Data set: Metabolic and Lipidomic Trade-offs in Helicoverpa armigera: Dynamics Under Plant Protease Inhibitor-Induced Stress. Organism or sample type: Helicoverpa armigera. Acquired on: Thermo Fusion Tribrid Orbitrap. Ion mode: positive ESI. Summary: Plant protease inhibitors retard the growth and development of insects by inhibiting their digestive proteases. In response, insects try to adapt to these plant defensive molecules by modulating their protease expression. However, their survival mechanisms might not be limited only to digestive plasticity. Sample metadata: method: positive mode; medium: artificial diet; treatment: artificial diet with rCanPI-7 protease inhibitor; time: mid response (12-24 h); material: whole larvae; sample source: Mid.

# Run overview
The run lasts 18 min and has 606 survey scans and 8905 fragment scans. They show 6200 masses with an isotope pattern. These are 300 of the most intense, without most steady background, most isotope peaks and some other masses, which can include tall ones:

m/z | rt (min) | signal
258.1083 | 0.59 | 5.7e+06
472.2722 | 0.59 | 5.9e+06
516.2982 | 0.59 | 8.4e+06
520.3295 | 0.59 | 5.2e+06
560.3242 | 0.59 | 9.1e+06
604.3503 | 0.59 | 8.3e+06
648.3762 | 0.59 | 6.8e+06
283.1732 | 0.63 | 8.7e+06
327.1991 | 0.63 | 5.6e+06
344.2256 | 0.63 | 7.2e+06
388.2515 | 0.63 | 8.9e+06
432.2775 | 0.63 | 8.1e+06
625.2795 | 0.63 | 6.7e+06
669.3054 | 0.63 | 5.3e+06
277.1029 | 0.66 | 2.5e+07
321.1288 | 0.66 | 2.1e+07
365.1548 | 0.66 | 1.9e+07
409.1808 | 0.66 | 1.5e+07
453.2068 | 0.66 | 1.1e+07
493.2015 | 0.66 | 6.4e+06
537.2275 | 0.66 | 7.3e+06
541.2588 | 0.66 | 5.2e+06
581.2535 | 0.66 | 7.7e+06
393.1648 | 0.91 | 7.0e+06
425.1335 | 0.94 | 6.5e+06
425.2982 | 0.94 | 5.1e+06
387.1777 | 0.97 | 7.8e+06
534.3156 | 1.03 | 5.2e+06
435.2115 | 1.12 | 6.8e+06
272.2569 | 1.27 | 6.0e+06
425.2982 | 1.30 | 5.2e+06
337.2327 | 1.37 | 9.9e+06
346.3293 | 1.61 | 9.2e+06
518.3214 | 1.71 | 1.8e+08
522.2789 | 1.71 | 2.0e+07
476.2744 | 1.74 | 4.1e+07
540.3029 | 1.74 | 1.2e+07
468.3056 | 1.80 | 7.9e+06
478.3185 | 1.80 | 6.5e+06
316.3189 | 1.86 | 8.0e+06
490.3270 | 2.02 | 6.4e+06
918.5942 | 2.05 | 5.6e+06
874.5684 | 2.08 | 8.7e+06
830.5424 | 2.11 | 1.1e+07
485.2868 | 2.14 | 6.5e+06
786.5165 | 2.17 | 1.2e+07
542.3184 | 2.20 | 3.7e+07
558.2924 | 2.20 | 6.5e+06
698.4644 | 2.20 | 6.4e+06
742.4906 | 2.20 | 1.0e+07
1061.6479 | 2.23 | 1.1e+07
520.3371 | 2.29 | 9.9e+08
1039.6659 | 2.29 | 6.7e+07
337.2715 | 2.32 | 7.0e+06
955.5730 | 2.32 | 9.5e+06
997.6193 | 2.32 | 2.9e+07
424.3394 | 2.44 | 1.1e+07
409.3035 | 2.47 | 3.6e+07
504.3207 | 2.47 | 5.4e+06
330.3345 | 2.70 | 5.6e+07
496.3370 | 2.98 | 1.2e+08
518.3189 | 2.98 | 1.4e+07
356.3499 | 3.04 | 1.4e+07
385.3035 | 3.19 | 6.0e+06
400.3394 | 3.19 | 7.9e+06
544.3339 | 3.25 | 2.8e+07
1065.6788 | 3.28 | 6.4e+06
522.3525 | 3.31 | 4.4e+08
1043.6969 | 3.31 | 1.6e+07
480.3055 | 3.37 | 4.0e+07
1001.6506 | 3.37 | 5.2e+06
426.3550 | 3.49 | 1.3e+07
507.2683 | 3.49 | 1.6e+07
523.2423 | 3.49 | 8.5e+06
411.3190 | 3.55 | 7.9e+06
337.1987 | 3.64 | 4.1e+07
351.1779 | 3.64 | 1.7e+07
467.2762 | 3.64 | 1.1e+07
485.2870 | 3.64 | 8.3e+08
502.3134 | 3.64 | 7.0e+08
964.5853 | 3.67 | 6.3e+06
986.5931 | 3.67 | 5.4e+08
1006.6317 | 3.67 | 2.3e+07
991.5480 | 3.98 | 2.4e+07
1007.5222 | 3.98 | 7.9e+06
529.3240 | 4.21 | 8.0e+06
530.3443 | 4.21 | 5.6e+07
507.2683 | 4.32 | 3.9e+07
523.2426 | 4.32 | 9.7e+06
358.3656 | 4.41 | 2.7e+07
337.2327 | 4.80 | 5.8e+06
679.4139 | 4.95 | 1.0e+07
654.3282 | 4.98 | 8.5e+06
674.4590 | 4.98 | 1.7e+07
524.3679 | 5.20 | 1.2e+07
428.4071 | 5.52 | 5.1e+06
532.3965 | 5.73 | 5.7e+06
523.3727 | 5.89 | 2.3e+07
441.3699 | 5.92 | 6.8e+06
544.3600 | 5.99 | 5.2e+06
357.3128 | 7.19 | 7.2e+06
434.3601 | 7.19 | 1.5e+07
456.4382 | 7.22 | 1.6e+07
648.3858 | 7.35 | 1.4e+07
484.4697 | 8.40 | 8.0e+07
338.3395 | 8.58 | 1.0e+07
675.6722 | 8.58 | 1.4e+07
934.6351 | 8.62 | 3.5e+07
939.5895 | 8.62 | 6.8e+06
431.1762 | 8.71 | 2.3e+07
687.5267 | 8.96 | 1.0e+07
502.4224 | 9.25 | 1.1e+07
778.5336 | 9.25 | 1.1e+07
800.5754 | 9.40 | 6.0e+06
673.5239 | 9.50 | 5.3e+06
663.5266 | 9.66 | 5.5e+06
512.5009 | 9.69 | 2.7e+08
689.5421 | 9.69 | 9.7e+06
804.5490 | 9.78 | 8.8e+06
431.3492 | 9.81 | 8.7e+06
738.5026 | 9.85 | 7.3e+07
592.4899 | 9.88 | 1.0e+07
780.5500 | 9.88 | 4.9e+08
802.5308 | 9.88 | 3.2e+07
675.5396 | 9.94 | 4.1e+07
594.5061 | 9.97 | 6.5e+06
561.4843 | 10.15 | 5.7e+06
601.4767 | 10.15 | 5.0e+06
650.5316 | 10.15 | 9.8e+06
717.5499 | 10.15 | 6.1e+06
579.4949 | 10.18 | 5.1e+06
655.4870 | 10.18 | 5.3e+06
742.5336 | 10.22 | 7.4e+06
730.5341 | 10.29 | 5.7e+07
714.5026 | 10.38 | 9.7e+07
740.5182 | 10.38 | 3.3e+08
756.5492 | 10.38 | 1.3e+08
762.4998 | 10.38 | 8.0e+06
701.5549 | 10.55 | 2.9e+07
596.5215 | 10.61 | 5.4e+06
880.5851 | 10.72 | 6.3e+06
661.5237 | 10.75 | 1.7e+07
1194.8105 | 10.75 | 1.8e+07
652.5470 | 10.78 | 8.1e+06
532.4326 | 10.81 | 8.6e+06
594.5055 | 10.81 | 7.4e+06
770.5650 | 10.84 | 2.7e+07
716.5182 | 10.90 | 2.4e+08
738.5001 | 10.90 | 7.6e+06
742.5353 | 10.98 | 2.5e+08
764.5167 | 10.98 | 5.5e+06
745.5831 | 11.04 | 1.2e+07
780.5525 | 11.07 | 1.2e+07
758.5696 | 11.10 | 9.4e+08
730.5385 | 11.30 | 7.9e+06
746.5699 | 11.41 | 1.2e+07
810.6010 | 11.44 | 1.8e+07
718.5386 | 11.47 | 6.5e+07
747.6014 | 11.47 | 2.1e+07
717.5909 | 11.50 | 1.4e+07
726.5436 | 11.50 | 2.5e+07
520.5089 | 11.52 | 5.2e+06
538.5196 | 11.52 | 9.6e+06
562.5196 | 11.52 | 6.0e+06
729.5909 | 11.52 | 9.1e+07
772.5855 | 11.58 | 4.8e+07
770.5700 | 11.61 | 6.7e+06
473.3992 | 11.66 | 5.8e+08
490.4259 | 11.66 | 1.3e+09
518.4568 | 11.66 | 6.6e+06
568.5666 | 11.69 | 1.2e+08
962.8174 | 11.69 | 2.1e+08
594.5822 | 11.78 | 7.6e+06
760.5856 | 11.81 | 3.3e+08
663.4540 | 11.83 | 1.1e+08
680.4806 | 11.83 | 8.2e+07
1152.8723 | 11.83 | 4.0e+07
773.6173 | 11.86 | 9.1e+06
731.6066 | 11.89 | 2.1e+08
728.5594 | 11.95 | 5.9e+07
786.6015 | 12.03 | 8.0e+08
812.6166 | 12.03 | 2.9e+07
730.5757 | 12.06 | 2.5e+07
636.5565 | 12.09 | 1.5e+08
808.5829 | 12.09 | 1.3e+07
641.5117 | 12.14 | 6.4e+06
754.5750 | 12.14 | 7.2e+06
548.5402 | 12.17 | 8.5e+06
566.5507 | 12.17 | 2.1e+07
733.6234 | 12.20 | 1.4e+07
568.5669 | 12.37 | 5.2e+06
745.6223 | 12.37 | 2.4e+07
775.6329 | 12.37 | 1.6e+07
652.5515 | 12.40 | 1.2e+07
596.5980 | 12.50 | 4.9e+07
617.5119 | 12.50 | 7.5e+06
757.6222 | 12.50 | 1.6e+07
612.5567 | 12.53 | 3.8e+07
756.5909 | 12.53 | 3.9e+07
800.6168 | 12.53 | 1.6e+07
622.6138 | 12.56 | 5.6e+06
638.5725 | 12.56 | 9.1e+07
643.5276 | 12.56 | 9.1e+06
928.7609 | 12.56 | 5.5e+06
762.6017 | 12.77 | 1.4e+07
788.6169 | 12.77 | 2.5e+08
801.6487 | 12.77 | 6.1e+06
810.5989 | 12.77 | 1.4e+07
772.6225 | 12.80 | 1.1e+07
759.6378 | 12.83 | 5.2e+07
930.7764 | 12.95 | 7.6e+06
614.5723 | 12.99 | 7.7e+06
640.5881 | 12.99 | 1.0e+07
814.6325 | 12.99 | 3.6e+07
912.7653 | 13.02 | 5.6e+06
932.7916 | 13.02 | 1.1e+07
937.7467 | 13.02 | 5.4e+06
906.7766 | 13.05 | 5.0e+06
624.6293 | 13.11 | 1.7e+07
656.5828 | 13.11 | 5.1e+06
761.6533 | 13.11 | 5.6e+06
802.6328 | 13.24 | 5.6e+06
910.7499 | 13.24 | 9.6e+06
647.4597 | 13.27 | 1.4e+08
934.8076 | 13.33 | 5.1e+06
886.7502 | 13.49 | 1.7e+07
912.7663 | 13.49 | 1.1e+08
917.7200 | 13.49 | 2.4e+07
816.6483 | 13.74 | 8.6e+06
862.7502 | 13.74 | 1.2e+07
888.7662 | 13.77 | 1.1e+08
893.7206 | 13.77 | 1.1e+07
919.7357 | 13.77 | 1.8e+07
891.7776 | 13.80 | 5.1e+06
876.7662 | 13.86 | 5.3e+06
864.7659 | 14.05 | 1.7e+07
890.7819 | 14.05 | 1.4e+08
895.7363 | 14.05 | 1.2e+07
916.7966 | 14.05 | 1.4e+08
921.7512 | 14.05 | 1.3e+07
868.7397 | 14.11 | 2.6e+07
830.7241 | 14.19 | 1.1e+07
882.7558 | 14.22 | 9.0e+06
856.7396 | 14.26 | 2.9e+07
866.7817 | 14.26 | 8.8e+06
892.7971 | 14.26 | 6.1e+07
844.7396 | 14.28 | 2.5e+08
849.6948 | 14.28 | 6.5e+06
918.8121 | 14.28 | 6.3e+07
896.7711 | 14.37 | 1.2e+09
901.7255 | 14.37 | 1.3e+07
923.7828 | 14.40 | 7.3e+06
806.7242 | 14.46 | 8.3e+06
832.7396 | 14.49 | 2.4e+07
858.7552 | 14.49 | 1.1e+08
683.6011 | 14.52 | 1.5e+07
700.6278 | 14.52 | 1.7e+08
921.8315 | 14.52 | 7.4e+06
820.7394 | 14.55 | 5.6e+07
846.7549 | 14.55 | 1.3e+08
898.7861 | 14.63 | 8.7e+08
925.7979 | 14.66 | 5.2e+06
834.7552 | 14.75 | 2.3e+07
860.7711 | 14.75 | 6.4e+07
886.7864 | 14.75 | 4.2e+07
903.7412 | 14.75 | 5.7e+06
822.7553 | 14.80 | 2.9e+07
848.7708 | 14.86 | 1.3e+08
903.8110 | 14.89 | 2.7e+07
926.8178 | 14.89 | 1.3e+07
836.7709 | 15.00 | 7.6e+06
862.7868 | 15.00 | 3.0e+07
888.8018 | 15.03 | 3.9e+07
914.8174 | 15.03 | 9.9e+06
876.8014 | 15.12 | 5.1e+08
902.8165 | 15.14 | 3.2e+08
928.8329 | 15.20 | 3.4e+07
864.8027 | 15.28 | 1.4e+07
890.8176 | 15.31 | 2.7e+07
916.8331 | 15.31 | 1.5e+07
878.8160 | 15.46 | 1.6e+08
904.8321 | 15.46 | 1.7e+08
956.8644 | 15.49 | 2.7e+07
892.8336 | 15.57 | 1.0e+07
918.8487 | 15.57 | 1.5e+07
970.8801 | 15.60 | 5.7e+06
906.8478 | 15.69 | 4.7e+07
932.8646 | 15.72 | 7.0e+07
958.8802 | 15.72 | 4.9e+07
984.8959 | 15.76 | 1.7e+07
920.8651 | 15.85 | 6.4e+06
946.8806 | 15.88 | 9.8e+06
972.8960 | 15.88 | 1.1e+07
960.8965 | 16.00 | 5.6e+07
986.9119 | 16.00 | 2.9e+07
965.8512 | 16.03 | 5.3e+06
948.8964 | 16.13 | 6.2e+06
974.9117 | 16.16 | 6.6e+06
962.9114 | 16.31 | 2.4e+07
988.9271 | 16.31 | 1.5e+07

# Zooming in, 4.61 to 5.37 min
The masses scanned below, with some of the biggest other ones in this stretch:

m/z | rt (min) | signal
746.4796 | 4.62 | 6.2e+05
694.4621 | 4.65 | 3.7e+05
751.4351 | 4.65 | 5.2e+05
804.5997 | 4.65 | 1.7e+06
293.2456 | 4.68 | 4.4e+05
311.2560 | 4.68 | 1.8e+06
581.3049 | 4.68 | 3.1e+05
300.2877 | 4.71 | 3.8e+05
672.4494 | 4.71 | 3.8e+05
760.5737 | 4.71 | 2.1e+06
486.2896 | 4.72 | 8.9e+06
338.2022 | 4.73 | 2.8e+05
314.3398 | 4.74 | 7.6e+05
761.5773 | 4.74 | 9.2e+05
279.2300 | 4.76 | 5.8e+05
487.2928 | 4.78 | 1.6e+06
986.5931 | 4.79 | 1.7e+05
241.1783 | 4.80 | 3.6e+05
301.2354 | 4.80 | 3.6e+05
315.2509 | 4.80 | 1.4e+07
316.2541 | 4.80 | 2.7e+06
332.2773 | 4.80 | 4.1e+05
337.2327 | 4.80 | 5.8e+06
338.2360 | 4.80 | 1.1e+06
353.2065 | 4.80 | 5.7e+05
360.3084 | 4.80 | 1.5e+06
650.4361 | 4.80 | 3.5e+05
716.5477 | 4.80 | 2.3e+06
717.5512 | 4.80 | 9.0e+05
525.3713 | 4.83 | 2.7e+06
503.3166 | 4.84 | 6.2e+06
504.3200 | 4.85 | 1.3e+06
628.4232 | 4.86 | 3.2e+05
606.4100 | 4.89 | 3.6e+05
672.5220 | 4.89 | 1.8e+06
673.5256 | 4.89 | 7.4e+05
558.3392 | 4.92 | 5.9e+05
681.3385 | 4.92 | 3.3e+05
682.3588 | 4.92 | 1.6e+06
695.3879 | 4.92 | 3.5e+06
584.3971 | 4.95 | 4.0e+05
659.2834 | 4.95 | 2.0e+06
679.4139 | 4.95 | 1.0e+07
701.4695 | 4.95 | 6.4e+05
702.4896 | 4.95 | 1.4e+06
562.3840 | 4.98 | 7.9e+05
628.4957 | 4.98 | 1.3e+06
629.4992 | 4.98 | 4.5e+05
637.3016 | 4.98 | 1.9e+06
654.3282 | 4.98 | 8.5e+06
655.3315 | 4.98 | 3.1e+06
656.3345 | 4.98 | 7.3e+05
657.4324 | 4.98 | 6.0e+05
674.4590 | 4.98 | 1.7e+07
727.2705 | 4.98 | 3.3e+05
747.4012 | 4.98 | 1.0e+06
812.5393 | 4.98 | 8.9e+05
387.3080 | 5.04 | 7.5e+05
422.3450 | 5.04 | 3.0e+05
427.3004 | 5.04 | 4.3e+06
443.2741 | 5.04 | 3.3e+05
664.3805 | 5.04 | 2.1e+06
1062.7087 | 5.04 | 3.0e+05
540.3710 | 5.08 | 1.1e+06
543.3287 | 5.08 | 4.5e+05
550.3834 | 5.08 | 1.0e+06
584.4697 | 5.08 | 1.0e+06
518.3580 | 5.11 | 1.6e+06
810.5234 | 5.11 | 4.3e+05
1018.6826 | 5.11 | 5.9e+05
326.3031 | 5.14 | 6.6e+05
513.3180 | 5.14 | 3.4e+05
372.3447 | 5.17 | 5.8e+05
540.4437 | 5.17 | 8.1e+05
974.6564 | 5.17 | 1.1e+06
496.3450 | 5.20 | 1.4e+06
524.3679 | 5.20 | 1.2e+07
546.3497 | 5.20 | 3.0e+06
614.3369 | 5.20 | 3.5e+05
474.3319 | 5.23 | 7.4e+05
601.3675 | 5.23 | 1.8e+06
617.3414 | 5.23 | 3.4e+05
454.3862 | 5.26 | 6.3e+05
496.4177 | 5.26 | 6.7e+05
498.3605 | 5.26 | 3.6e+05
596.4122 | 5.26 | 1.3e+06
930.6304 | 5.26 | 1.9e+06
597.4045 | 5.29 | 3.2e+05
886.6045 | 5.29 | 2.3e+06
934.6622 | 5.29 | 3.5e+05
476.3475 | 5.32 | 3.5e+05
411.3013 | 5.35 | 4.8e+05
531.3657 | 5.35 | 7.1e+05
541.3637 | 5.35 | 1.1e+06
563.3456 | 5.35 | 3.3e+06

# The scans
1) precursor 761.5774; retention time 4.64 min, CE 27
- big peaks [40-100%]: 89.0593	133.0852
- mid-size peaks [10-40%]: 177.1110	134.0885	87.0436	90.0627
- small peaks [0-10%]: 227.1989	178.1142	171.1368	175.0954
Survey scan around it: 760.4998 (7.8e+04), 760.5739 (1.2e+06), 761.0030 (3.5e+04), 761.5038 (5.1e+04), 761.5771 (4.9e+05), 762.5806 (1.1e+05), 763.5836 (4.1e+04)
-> C38H82NO13+; most likely C38H78O13 as [M+NH4]+. No structure assigned. Class: Organooxygen compounds. The selected precursor is its M+1 isotope peak.

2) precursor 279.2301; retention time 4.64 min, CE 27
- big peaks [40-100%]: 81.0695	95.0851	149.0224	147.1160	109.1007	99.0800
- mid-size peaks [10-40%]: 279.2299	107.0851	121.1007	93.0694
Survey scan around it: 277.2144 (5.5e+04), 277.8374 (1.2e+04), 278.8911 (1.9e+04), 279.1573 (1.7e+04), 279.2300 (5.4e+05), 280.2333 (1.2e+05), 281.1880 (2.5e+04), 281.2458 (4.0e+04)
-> Likely the lipid FA 18:3 (C18H30O2, [M+H]+).

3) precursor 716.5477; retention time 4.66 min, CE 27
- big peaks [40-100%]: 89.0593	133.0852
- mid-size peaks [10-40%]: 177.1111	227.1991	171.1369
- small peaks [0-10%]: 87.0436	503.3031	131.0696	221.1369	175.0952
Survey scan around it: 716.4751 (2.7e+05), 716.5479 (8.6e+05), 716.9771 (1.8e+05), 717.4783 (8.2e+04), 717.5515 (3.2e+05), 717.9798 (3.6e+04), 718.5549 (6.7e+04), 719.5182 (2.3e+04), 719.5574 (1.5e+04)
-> C36H78NO12+; most likely C36H74O12 as [M+NH4]+. No structure assigned.
Possible structures for C36H74O12 [M+NH4]+ (probability): CCCCCCCCCCCCCCOCCOCCOCCOCCOCCOCCOCCOCCOCCOCCOCCO (46%); other (54%)

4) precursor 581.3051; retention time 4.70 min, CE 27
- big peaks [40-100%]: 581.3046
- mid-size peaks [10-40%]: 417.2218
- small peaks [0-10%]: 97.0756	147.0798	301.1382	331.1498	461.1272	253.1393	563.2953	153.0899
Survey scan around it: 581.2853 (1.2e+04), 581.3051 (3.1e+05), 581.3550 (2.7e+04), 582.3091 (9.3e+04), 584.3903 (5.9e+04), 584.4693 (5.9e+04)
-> Assigned ions: 301.1382 C13H21N2O6+, 253.1393 C9H21N2O6+, 147.0798 C10H11O+, 97.0756 C5H9N2+. Ion formula probably C29H45N2O10+.

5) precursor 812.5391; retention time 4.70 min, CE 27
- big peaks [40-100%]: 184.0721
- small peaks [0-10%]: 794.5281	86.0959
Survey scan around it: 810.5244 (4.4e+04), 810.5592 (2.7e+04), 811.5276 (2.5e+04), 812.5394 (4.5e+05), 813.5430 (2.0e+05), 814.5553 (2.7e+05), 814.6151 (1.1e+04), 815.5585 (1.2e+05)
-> Likely the lipid PC 36:5;O2 (C44H78NO10P, [M+H]+).

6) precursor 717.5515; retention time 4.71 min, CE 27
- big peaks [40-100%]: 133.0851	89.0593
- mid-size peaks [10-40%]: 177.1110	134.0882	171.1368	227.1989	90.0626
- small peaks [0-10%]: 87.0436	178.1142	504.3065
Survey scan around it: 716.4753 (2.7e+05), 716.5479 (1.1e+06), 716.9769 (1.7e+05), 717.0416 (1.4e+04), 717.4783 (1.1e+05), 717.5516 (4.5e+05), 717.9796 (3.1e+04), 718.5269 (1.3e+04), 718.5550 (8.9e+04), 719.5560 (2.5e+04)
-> Ion formula probably C36H78NO12+. Class: Organooxygen compounds. The selected precursor is its M+1 isotope peak.

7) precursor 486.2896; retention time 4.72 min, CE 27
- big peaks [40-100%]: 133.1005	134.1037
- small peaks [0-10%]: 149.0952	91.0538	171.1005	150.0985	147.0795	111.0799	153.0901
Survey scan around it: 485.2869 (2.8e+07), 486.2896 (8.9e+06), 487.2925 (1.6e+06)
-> Tentatively CCCc1ccc(C2OC(C(O)CO)C3OC(c4ccc(CCC)cc4)OC(CCC)C3O2)cc1 (C29H40O6, [M+H]+). The selected precursor is its M+1 isotope peak.

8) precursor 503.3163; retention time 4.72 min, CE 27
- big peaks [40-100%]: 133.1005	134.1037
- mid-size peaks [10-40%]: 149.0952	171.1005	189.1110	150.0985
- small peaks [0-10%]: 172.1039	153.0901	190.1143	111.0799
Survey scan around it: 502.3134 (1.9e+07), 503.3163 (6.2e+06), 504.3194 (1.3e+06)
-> [M+NH4]+ of C29H40O6, probably CCCc1ccc(C2OC(C(O)CO)C3OC(c4ccc(CCC)cc4)OC(CCC)C3O2)cc1. Class: Benzene and substituted derivatives. The selected precursor is its M+1 isotope peak.

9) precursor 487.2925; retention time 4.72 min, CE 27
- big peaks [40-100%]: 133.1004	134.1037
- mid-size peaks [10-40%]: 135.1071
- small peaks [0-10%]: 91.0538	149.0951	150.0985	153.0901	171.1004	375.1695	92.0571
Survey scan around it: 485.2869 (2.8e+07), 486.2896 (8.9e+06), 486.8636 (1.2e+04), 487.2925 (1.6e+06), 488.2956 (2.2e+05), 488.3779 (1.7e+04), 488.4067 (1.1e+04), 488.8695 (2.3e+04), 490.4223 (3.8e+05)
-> Low-mass fragments fit 133.1004 C10H13+, 91.0538 C7H7+.

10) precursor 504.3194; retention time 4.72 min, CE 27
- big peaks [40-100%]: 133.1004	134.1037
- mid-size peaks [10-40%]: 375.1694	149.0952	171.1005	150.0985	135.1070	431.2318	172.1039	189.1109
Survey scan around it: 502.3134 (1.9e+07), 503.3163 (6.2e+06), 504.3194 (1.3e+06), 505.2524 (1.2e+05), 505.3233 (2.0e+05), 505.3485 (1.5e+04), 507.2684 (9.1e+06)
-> Tentatively CCCc1ccc(C2OC(C(O)CO)C3OC(c4ccc(CCC)cc4)OC(CCC)C3O2)cc1 (C29H40O6, [M+NH4]+). The selected precursor is its M+2 isotope peak.

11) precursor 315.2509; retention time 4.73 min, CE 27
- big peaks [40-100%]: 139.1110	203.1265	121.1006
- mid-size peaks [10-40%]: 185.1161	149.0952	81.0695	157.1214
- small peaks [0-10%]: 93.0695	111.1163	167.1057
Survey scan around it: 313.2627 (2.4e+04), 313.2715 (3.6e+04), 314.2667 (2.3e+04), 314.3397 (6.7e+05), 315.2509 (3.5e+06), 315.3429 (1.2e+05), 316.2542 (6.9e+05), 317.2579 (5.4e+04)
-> Fragments: 203.1265 C10H19O4+, 185.1161 C10H17O3+, 139.1110 C9H15O+, 121.1006 C9H13+. Putatively Dibutyl sebacate (C18H34O4, [M+H]+): CCCCOC(=O)CCCCCCCCC(=O)OCCCC. Compound class: Lipids and lipid-like molecules / Fatty Acyls.

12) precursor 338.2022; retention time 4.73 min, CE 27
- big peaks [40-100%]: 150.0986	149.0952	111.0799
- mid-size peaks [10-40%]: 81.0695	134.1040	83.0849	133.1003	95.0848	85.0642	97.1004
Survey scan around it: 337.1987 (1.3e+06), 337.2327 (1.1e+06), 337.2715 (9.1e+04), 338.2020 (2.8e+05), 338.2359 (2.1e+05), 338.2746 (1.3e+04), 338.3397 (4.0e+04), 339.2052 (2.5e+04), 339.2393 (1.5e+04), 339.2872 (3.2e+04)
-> Ion formula probably C19H29O5+. The selected precursor is its M+1 isotope peak.

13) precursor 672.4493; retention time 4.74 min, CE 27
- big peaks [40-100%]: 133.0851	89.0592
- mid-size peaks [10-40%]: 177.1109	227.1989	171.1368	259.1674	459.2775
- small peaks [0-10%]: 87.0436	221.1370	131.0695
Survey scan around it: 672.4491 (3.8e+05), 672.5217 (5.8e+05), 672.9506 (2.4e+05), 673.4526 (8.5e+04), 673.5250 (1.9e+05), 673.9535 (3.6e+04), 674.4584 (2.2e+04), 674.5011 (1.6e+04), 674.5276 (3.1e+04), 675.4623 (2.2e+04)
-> Ranked ion formulas (unconfirmed): C39H62NO8+, score 0.21; C32H66NO13+, score 0.13. Low-mass fragments fit 89.0592 C4H9O2+, 87.0436 C4H7O2+. Possible markers: 89.0592 (polyethylene glycol unit). The spectrum may be mixed.

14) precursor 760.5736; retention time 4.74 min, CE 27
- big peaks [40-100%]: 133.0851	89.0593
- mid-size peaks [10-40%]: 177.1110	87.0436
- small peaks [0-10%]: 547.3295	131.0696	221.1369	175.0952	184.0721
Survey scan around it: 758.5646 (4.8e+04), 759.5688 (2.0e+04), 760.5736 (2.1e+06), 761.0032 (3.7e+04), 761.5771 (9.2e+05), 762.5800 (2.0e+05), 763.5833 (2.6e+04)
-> Tentatively CCCCCCCCCCCCCCOCCOCCOCCOCCOCCOCCOCCOCCOCCOCCOCCOCCO or a related isomer (C38H78O13, [M+NH4]+). Class: Organooxygen compounds.

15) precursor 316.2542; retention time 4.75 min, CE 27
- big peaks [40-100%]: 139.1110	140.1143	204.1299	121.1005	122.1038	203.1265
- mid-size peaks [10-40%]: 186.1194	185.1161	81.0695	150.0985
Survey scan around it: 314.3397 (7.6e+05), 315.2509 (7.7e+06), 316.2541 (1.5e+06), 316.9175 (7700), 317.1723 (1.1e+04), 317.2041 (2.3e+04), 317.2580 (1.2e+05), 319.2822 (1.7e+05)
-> Tentatively Dibutyl sebacate, CCCCOC(=O)CCCCCCCCC(=O)OCCCC (C18H34O4, [M+H]+). The selected precursor is its M+1 isotope peak.

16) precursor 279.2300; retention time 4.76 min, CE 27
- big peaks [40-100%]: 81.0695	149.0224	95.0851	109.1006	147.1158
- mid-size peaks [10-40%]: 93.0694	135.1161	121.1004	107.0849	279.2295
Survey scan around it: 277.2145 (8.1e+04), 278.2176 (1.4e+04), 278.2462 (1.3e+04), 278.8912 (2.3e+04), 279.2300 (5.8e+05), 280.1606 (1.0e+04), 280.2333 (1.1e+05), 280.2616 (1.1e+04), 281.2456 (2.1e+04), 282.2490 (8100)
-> Fragments: 109.1006 C8H13+, 95.0851 C7H11+, 81.0695 C6H9+. Likely the lipid FA 18:3 (C18H30O2, [M+H]+).

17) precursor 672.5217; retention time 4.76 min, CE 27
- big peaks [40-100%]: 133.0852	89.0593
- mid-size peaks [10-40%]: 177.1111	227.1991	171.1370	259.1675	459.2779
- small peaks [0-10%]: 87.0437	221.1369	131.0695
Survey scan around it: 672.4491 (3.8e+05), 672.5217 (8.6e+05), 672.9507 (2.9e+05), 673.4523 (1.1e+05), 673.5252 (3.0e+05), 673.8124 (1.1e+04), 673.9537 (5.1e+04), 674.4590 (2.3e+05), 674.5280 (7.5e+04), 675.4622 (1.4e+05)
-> Fragment formulas: 227.1991 C14H27O2+, 177.1111 C8H17O4+, 133.0852 C6H13O3+, 89.0593 C4H9O2+. C34H74NO11+; most likely C34H70O11 as [M+NH4]+. No structure assigned.
Possible structures for C34H70O11 [M+NH4]+ (probability): CCCCCCCCCCCCCCOCCOCCOCCOCCOCCOCCOCCOCCOCCOCCO (28%); CCCCCCCCCCCCC(C)OCCOCCOCCOCCOCCOCCOCCOCCOCCOCCO (in silico) (5%); other (67%)

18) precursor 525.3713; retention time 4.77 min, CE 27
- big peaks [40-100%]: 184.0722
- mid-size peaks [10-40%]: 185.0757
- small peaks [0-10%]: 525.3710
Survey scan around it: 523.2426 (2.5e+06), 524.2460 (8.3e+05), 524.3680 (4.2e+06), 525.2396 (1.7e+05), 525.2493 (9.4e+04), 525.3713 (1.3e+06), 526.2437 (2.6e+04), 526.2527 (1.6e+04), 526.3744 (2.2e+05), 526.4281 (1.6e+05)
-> The ion is C26H55NO7P+. The selected precursor is its M+1 isotope peak.

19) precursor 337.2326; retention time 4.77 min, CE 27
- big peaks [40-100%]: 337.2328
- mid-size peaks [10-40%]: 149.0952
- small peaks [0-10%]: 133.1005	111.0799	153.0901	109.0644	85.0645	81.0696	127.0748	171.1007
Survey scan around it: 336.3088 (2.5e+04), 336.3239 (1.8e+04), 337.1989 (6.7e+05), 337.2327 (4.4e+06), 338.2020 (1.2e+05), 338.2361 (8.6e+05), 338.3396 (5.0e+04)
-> Comes out with scan 11, and together they fit one molecule, C18H34O4, as [M+H]+ there and [M+Na]+ here. [M+Na]+ of C18H34O4, probably Dibutyl sebacate, CCCCOC(=O)CCCCCCCCC(=O)OCCCC. Class: Fatty Acyls. Another ion of the same compound would help confirm this.

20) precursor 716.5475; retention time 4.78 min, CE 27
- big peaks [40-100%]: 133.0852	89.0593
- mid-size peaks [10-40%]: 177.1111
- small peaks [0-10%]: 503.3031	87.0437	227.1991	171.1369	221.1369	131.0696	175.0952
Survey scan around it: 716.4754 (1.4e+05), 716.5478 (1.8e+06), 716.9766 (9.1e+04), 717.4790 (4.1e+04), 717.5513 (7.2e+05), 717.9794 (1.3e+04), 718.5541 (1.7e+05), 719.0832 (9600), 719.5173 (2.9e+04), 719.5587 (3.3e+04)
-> Fragment formulas: 177.1111 C8H17O4+, 133.0852 C6H13O3+, 89.0593 C4H9O2+. C36H78NO12+; most likely C36H74O12 as [M+NH4]+. No structure assigned. Class: Organooxygen compounds.
Possible structures for C36H74O12 [M+NH4]+ (probability): CCCCCCCCCCCCCCOCCOCCOCCOCCOCCOCCOCCOCCOCCOCCOCCO (46%); other (54%)

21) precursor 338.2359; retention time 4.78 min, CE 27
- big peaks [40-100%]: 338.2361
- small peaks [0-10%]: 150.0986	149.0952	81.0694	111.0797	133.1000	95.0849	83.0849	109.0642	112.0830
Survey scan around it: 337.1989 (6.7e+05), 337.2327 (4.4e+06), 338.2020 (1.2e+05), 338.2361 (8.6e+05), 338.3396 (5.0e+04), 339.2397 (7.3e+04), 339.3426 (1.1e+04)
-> Low-mass fragments fit 95.0849 C7H11+, 83.0849 C6H11+, 81.0694 C6H9+.

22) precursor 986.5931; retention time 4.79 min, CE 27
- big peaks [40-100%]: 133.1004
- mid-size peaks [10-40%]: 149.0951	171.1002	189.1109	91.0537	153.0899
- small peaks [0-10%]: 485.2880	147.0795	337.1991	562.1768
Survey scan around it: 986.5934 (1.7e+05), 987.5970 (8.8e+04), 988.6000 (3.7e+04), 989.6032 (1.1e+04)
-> [2M+NH4]+ of C29H40O6, probably CCCc1ccc(C2OC(C(O)CO)C3OC(c4ccc(CCC)cc4)OC(CCC)C3O2)cc1. Another ion of the same compound would help confirm this.

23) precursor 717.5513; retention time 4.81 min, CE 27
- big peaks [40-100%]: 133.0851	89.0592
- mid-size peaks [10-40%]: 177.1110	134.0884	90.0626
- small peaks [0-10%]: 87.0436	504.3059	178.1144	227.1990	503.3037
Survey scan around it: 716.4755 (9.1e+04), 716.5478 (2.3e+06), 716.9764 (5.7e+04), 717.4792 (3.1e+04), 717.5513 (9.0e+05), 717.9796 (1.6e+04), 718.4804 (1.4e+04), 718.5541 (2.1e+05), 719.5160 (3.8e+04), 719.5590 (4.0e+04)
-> C36H78NO12+; most likely C36H74O12 as [M+NH4]+. No structure assigned. The selected precursor is its M+1 isotope peak.

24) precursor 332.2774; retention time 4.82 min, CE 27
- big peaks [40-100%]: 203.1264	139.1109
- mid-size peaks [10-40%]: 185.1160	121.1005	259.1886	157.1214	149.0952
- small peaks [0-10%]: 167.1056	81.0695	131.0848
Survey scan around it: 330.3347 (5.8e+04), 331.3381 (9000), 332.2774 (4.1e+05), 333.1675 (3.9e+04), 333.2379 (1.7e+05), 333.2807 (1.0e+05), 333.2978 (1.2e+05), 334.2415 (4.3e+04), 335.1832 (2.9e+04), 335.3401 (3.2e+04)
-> Appears at about the same time as scan 11, and together they fit one molecule, C18H34O4, as [M+H]+ there and [M+NH4]+ here. [M+NH4]+ of C18H34O4, probably Dibutyl sebacate, CCCCOC(=O)CCCCCCCCC(=O)OCCCC.
Possible structures for C18H34O4 [M+NH4]+ (probability): Dibutyl sebacate, CCCCOC(=O)CCCCCCCCC(=O)OCCCC (76%); 1-O-butyl 10-O-(2-methylpropyl) decanedioate, CCCCOC(=O)CCCCCCCCC(=O)OCC(C)C (3%); other (21%)

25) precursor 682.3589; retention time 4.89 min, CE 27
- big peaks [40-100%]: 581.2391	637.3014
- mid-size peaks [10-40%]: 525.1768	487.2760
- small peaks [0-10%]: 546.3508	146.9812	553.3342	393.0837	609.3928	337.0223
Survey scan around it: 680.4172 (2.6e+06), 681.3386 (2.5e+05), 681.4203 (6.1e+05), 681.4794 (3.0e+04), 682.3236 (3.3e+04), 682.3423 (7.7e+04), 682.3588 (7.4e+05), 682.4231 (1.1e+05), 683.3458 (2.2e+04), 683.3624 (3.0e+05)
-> Ranked ion formulas (unconfirmed): C39H56NO5S2+, score 0.11. Losses from the precursor: C2H7N to 637.3014.

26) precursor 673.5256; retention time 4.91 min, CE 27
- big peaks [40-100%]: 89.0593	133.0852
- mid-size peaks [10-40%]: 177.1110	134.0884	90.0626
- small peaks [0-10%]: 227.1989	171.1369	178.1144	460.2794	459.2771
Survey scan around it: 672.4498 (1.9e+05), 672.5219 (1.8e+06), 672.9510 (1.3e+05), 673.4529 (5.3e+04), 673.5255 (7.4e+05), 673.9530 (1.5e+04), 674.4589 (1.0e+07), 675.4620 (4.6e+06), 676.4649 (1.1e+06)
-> C34H74NO11+; most likely C34H70O11 as [M+NH4]+. No structure assigned. Class: Organooxygen compounds. The selected precursor is its M+1 isotope peak.

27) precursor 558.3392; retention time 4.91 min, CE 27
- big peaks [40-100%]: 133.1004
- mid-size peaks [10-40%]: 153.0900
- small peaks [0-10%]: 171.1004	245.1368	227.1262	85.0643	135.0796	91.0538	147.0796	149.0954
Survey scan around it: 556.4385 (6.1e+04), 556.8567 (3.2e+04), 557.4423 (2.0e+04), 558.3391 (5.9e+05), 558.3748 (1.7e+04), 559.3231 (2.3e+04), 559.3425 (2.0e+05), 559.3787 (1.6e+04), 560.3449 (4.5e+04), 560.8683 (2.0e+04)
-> Ranked ion formulas (unconfirmed): C25H53NO10P+, score 0.21; C30H49NNaO7+, score 0.12; C32H48NO7+, score 0.12. Low-mass fragments fit 133.1004 C10H13+.

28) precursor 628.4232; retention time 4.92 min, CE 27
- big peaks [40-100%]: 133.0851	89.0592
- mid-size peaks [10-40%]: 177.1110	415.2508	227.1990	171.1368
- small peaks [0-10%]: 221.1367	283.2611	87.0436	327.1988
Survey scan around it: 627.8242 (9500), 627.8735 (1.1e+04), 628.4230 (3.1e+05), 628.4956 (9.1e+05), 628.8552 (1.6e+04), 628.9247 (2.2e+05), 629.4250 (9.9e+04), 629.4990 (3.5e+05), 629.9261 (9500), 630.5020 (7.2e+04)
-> Ranked ion formulas (unconfirmed): C34H62NO7S+, score 0.24. Low-mass fragments fit 89.0592 C4H9O2+. Possible markers: 89.0592 (polyethylene glycol unit). The spectrum may be mixed.

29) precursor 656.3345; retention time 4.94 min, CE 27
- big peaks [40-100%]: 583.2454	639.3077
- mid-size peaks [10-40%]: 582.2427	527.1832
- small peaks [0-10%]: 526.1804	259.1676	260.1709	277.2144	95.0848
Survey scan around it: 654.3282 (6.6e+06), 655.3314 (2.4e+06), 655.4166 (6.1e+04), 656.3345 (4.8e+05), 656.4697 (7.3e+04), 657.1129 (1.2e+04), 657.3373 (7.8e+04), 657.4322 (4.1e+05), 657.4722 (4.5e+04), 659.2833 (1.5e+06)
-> Ranked ion formulas (unconfirmed): C38H46N3O7+, score 0.11. Losses from the precursor: NH3 to 639.3077.

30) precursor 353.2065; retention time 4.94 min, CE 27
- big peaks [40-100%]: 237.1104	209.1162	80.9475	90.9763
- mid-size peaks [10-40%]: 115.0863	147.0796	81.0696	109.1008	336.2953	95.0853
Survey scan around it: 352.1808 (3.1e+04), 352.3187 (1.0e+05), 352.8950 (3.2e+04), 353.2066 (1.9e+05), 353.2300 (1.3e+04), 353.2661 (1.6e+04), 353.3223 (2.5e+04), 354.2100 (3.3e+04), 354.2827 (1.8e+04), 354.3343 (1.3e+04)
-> This mass peaks at the same time as that of scan 11, and together they fit one molecule, C18H34O4, as [M+H]+ there and [M+K]+ here. From this scan alone: Low-mass fragments fit 115.0863 C5H11N2O+, 109.1008 C8H13+, 95.0853 C7H11+, 81.0696 C6H9+.

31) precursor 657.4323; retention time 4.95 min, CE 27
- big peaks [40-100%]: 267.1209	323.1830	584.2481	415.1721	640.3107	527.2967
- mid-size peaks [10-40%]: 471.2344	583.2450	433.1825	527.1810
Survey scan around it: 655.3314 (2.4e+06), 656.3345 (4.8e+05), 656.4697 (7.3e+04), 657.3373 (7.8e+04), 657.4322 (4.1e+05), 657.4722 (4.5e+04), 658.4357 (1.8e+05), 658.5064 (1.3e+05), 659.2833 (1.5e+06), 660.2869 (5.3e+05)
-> Tentatively CC(C)(C)c1cc(CCC(=O)OCC(CO)(CO)COC(=O)CCc2cc(C(C)(C)C)c(O)c(C(C)(C)C)c2)cc(C(C)(C)C)c1O (C39H60O8, [M+H]+).
Possible structures for C39H60O8 [M+H]+ (probability): CC(C)(C)c1cc(CCC(=O)OCC(CO)(CO)COC(=O)CCc2cc(C(C)(C)C)c(O)c(C(C)(C)C)c2)cc(C(C)(C)C)c1O (68%); other (32%)

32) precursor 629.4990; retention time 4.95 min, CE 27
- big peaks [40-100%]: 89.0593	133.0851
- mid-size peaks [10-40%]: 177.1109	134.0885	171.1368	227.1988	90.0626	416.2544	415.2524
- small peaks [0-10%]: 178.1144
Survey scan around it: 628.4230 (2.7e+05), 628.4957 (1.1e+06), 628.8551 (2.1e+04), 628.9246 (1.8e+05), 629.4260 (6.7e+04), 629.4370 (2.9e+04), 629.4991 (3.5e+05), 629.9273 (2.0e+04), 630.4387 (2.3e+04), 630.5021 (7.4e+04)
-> Tentatively CCCCCCCCCCCCCCOCCOCCOCCOCCOCCOCCOCCOCCOCCO or a related isomer (C32H66O10, [M+NH4]+). Class: Organooxygen compounds. The selected precursor is its M+1 isotope peak.

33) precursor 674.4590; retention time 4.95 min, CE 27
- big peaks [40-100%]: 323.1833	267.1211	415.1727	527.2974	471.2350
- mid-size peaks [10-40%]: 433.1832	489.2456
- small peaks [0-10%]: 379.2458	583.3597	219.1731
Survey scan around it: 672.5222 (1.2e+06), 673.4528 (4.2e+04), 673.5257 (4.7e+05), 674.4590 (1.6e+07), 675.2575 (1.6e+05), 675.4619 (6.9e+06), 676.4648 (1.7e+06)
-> Elutes with scan 31, and the two masses fit one molecule, C39H60O8, as [M+H]+ there and [M+NH4]+ here. [M+NH4]+ of C39H60O8, probably CC(C)(C)c1cc(CCC(=O)OCC(CO)(CO)COC(=O)CCc2cc(C(C)(C)C)c(O)c(C(C)(C)C)c2)cc(C(C)(C)C)c1O. Class: Benzene and substituted derivatives.
Possible structures for C39H60O8 [M+NH4]+ (probability): CC(C)(C)c1cc(CCC(=O)OCC(CO)(CO)COC(=O)CCc2cc(C(C)(C)C)c(O)c(C(C)(C)C)c2)cc(C(C)(C)C)c1O (76%); other (24%)

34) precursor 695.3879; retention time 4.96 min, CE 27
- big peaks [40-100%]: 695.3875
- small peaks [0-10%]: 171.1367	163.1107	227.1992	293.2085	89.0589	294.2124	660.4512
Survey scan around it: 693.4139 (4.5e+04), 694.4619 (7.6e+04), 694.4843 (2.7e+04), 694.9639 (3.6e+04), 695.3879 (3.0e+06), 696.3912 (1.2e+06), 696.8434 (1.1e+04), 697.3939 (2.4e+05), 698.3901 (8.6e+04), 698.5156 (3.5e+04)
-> Comes out with scan 33, and the two masses fit one molecule, C39H60O8, as [M+NH4]+ there and [M+K]+ here. Tentatively CC(C)(C)c1cc(CCC(=O)OCC(CO)(CO)COC(=O)CCc2cc(C(C)(C)C)c(O)c(C(C)(C)C)c2)cc(C(C)(C)C)c1O (C39H60O8, [M+K]+). Class: Benzene and substituted derivatives. Another ion of the same compound would help confirm this.

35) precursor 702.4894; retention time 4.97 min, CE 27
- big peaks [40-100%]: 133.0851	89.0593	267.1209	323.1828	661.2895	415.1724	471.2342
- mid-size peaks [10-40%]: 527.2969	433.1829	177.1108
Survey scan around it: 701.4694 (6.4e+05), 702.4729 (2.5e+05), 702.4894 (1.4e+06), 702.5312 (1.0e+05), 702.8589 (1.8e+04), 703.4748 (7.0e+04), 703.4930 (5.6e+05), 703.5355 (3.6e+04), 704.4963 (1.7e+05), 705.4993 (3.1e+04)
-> Low-mass fragments fit 89.0593 C4H9O2+. Possible markers: 89.0593 (polyethylene glycol unit).

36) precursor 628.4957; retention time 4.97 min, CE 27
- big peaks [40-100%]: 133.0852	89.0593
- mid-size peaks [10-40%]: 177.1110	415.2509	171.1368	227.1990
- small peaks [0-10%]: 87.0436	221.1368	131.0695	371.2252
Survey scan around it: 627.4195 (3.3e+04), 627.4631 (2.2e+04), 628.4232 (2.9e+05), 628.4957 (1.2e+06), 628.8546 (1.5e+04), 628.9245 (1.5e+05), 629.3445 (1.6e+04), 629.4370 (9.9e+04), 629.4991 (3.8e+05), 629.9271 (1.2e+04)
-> Tentatively CCCCCCCCCCCCCCOCCOCCOCCOCCOCCOCCOCCOCCOCCO or a related isomer (C32H66O10, [M+NH4]+). Class: Organooxygen compounds.

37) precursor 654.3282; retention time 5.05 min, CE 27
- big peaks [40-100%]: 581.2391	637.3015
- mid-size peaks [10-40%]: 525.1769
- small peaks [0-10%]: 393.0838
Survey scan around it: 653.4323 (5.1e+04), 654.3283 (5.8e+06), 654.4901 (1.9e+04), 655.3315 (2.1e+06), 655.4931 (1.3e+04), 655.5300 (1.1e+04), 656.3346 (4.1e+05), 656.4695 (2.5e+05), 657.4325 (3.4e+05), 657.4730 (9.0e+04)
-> Ion formula probably C33H54NO8P2+.
Possible structures for C33H50O8P2 [M+NH4]+ (probability): CC(C)(C)c1ccc(OP2(=O)OCC3(CO2)COP(=O)(Oc2ccc(C(C)(C)C)cc2C(C)(C)C)OC3)c(C(C)(C)C)c1 (33%); other (67%)

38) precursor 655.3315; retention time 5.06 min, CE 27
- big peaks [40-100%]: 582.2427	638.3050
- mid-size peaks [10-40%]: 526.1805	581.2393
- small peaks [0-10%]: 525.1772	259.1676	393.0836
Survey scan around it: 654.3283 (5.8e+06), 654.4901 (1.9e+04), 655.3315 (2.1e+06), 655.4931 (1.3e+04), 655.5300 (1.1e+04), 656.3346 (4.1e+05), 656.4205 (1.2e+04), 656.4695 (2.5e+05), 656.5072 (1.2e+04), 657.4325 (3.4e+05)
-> Ranked ion formulas (unconfirmed): C38H47N4O4S+, score 0.17; C35H45F2N4O6+, score 0.10. Losses from the precursor: NH3 to 638.3050.

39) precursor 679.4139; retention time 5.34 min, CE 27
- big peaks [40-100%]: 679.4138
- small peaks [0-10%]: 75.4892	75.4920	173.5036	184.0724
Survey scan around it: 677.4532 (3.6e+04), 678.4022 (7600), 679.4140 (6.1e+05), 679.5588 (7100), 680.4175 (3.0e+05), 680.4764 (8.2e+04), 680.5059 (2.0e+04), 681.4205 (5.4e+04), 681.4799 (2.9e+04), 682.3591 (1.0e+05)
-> This mass peaks at the same time as that of scan 33, and together they fit one molecule, C39H60O8, as [M+NH4]+ there and [M+Na]+ here. So this ion is probably C39H60NaO8+.

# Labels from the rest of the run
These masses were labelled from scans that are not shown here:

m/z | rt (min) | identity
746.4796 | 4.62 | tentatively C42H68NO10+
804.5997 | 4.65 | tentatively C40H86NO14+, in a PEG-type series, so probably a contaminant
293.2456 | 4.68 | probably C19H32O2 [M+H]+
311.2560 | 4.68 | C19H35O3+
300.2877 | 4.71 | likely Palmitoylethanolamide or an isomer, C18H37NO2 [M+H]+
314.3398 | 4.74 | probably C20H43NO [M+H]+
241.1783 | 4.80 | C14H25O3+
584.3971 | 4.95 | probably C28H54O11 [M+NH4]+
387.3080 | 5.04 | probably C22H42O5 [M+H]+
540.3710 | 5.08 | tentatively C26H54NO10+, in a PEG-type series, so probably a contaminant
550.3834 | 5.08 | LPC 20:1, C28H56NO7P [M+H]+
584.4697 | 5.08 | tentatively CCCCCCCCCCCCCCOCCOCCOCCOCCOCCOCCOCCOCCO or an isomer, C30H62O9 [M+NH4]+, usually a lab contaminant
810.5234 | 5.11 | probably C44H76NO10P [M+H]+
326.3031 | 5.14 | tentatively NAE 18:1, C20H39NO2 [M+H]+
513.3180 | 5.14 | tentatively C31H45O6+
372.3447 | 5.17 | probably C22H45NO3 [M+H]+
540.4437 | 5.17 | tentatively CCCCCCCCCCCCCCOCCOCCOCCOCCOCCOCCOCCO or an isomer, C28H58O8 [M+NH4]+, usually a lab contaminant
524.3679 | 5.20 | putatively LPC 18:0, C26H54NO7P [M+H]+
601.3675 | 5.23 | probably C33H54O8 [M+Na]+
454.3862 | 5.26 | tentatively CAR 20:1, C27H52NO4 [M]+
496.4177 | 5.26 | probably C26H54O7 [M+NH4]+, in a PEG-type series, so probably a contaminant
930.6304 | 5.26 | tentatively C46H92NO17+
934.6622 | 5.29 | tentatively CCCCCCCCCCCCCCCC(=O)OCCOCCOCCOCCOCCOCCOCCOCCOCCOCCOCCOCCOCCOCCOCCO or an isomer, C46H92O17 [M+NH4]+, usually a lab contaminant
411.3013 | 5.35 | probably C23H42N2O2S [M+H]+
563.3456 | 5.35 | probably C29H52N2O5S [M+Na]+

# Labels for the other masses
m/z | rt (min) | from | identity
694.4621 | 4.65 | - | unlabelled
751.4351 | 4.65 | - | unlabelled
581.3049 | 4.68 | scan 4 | tentatively C29H45N2O10+
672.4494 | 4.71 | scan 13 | unlabelled
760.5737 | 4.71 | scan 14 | tentatively CCCCCCCCCCCCCCOCCOCCOCCOCCOCCOCCOCCOCCOCCOCCOCCOCCO or an isomer, C38H78O13 [M+NH4]+, usually a lab contaminant
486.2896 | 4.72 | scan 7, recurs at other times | perhaps an isotope peak of C29H41O6+ (perhaps background, or a peak's tail)
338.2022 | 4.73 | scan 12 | perhaps an isotope peak of C19H29O5+
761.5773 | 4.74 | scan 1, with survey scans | probably an isotope peak of 760.5737
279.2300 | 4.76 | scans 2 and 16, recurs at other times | likely FA 18:3, C18H30O2 [M+H]+ (perhaps background, or a peak's tail)
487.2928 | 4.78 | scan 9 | unlabelled
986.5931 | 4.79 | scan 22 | likely CCCc1ccc(C2OC(C(O)CO)C3OC(c4ccc(CCC)cc4)OC(CCC)C3O2)cc1, C29H40O6 [2M+NH4]+
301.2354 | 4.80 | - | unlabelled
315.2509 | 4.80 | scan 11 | putatively Dibutyl sebacate, C18H34O4 [M+H]+, usually a lab contaminant
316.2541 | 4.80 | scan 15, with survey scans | probably an isotope peak of 315.2509
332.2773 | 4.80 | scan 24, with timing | probably [M+NH4]+ of the molecule that gives 315.2509 (putatively Dibutyl sebacate), usually a lab contaminant
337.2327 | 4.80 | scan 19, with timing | probably [M+Na]+ of the molecule that gives 315.2509 (putatively Dibutyl sebacate), usually a lab contaminant
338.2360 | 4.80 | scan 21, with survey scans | probably an isotope peak of 337.2327
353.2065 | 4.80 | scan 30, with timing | probably [M+K]+ of the molecule that gives 315.2509 (putatively Dibutyl sebacate), usually a lab contaminant
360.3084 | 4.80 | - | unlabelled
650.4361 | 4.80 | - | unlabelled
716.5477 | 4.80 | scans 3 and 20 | probably C36H74O12 [M+NH4]+, in a PEG-type series, so probably a contaminant
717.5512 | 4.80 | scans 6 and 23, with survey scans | probably an isotope peak of 716.5477
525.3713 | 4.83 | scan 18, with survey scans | probably an isotope peak of 524.3679
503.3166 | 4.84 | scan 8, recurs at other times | perhaps an isotope peak of C29H44NO6+ (perhaps background, or a peak's tail)
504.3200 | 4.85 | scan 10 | perhaps an isotope peak of C29H44NO6+
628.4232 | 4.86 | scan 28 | unlabelled
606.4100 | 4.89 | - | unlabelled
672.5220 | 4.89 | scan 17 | probably C34H70O11 [M+NH4]+, in a PEG-type series, so probably a contaminant
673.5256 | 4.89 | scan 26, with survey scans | probably an isotope peak of 672.5220
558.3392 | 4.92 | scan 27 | unlabelled
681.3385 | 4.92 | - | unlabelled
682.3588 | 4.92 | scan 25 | unlabelled
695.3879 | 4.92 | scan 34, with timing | probably [M+K]+ of the molecule that gives 674.4590 (C39H60O8), usually a lab contaminant
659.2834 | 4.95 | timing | probably [M+Na]+ of the molecule that gives 654.3282 (tentatively C33H50O8P2)
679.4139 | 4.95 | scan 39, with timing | probably [M+Na]+ of the molecule that gives 674.4590 (C39H60O8), usually a lab contaminant
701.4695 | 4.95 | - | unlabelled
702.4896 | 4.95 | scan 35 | unlabelled
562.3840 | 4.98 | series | probably an ethoxylated polymer, in a series 44.026 Da apart in neutral mass
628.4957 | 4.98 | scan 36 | tentatively CCCCCCCCCCCCCCOCCOCCOCCOCCOCCOCCOCCOCCOCCO or an isomer, C32H66O10 [M+NH4]+, usually a lab contaminant
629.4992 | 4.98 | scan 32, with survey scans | probably an isotope peak of 628.4957
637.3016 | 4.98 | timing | probably [M+H]+ of the molecule that gives 654.3282 (tentatively C33H50O8P2)
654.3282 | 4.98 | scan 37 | tentatively C33H54NO8P2+, which with 637.3016 and 659.2834 fits [M+NH4]+ of C33H50O8P2
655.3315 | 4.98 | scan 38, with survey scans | probably an isotope peak of 654.3282
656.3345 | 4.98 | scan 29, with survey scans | probably an isotope peak of 654.3282
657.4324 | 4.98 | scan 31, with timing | probably [M+H]+ of the molecule that gives 674.4590 (C39H60O8), usually a lab contaminant
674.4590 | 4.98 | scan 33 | likely CC(C)(C)c1cc(CCC(=O)OCC(CO)(CO)COC(=O)CCc2cc(C(C)(C)C)c(O)c(C(C)(C)C)c2)cc(C(C)(C)C)c1O, C39H60O8 [M+NH4]+, usually a lab contaminant
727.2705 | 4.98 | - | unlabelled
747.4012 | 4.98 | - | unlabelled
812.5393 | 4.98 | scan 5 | likely PC 36:5;O2, C44H78NO10P [M+H]+
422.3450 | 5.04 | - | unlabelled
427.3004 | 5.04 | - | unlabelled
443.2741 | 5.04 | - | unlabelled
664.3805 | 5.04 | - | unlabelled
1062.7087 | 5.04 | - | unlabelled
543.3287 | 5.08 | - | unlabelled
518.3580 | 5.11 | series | probably an ethoxylated polymer, in a series 44.026 Da apart in neutral mass
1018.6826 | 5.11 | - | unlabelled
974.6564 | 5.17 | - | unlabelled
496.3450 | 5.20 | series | probably an ethoxylated polymer, in a series 44.026 Da apart in neutral mass
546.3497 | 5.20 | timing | probably [M+Na]+ of the molecule that gives 524.3679 (putatively LPC 18:0)
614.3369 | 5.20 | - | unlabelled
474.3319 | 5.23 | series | probably an ethoxylated polymer, in a series 44.026 Da apart in neutral mass
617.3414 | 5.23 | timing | probably [M+K]+ of the molecule that gives 601.3675 (C33H54O8)
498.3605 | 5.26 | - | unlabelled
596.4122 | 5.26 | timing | probably [M+NH4]+ of the molecule that gives 601.3675 (C33H54O8)
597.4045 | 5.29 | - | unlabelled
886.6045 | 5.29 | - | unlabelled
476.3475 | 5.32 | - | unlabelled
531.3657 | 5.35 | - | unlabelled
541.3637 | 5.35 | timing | probably [M+H]+ of the molecule that gives 563.3456 (C29H52N2O5S)

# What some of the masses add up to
- At 4.80 min, 4 masses probably come from one molecule, putatively Dibutyl sebacate (C18H34O4), usually a lab contaminant: 315.2509 [M+H]+, 337.2327 [M+Na]+, 332.2773 [M+NH4]+ and 353.2065 [M+K]+.
- At 4.98 min, 4 masses probably come from one molecule, likely CC(C)(C)c1cc(CCC(=O)OCC(CO)(CO)COC(=O)CCc2cc(C(C)(C)C)c(O)c(C(C)(C)C)c2)cc(C(C)(C)C)c1O (C39H60O8), usually a lab contaminant: 674.4590 [M+NH4]+, 657.4324 [M+H]+, 679.4139 [M+Na]+ and 695.3879 [M+K]+.
- At 4.98 min, 3 masses probably come from one molecule, C33H50O8P2: 654.3282 [M+NH4]+, 637.3016 [M+H]+ and 659.2834 [M+Na]+.
- At 5.20 min, 2 masses probably come from one molecule, putatively LPC 18:0 (C26H54NO7P): 524.3679 [M+H]+ and 546.3497 [M+Na]+.
- At 5.23 min, 3 masses probably come from one molecule, C33H54O8: 601.3675 [M+Na]+, 596.4122 [M+NH4]+ and 617.3414 [M+K]+.
- At 5.35 min, 2 masses probably come from one molecule, C29H52N2O5S: 563.3456 [M+Na]+ and 541.3637 [M+H]+.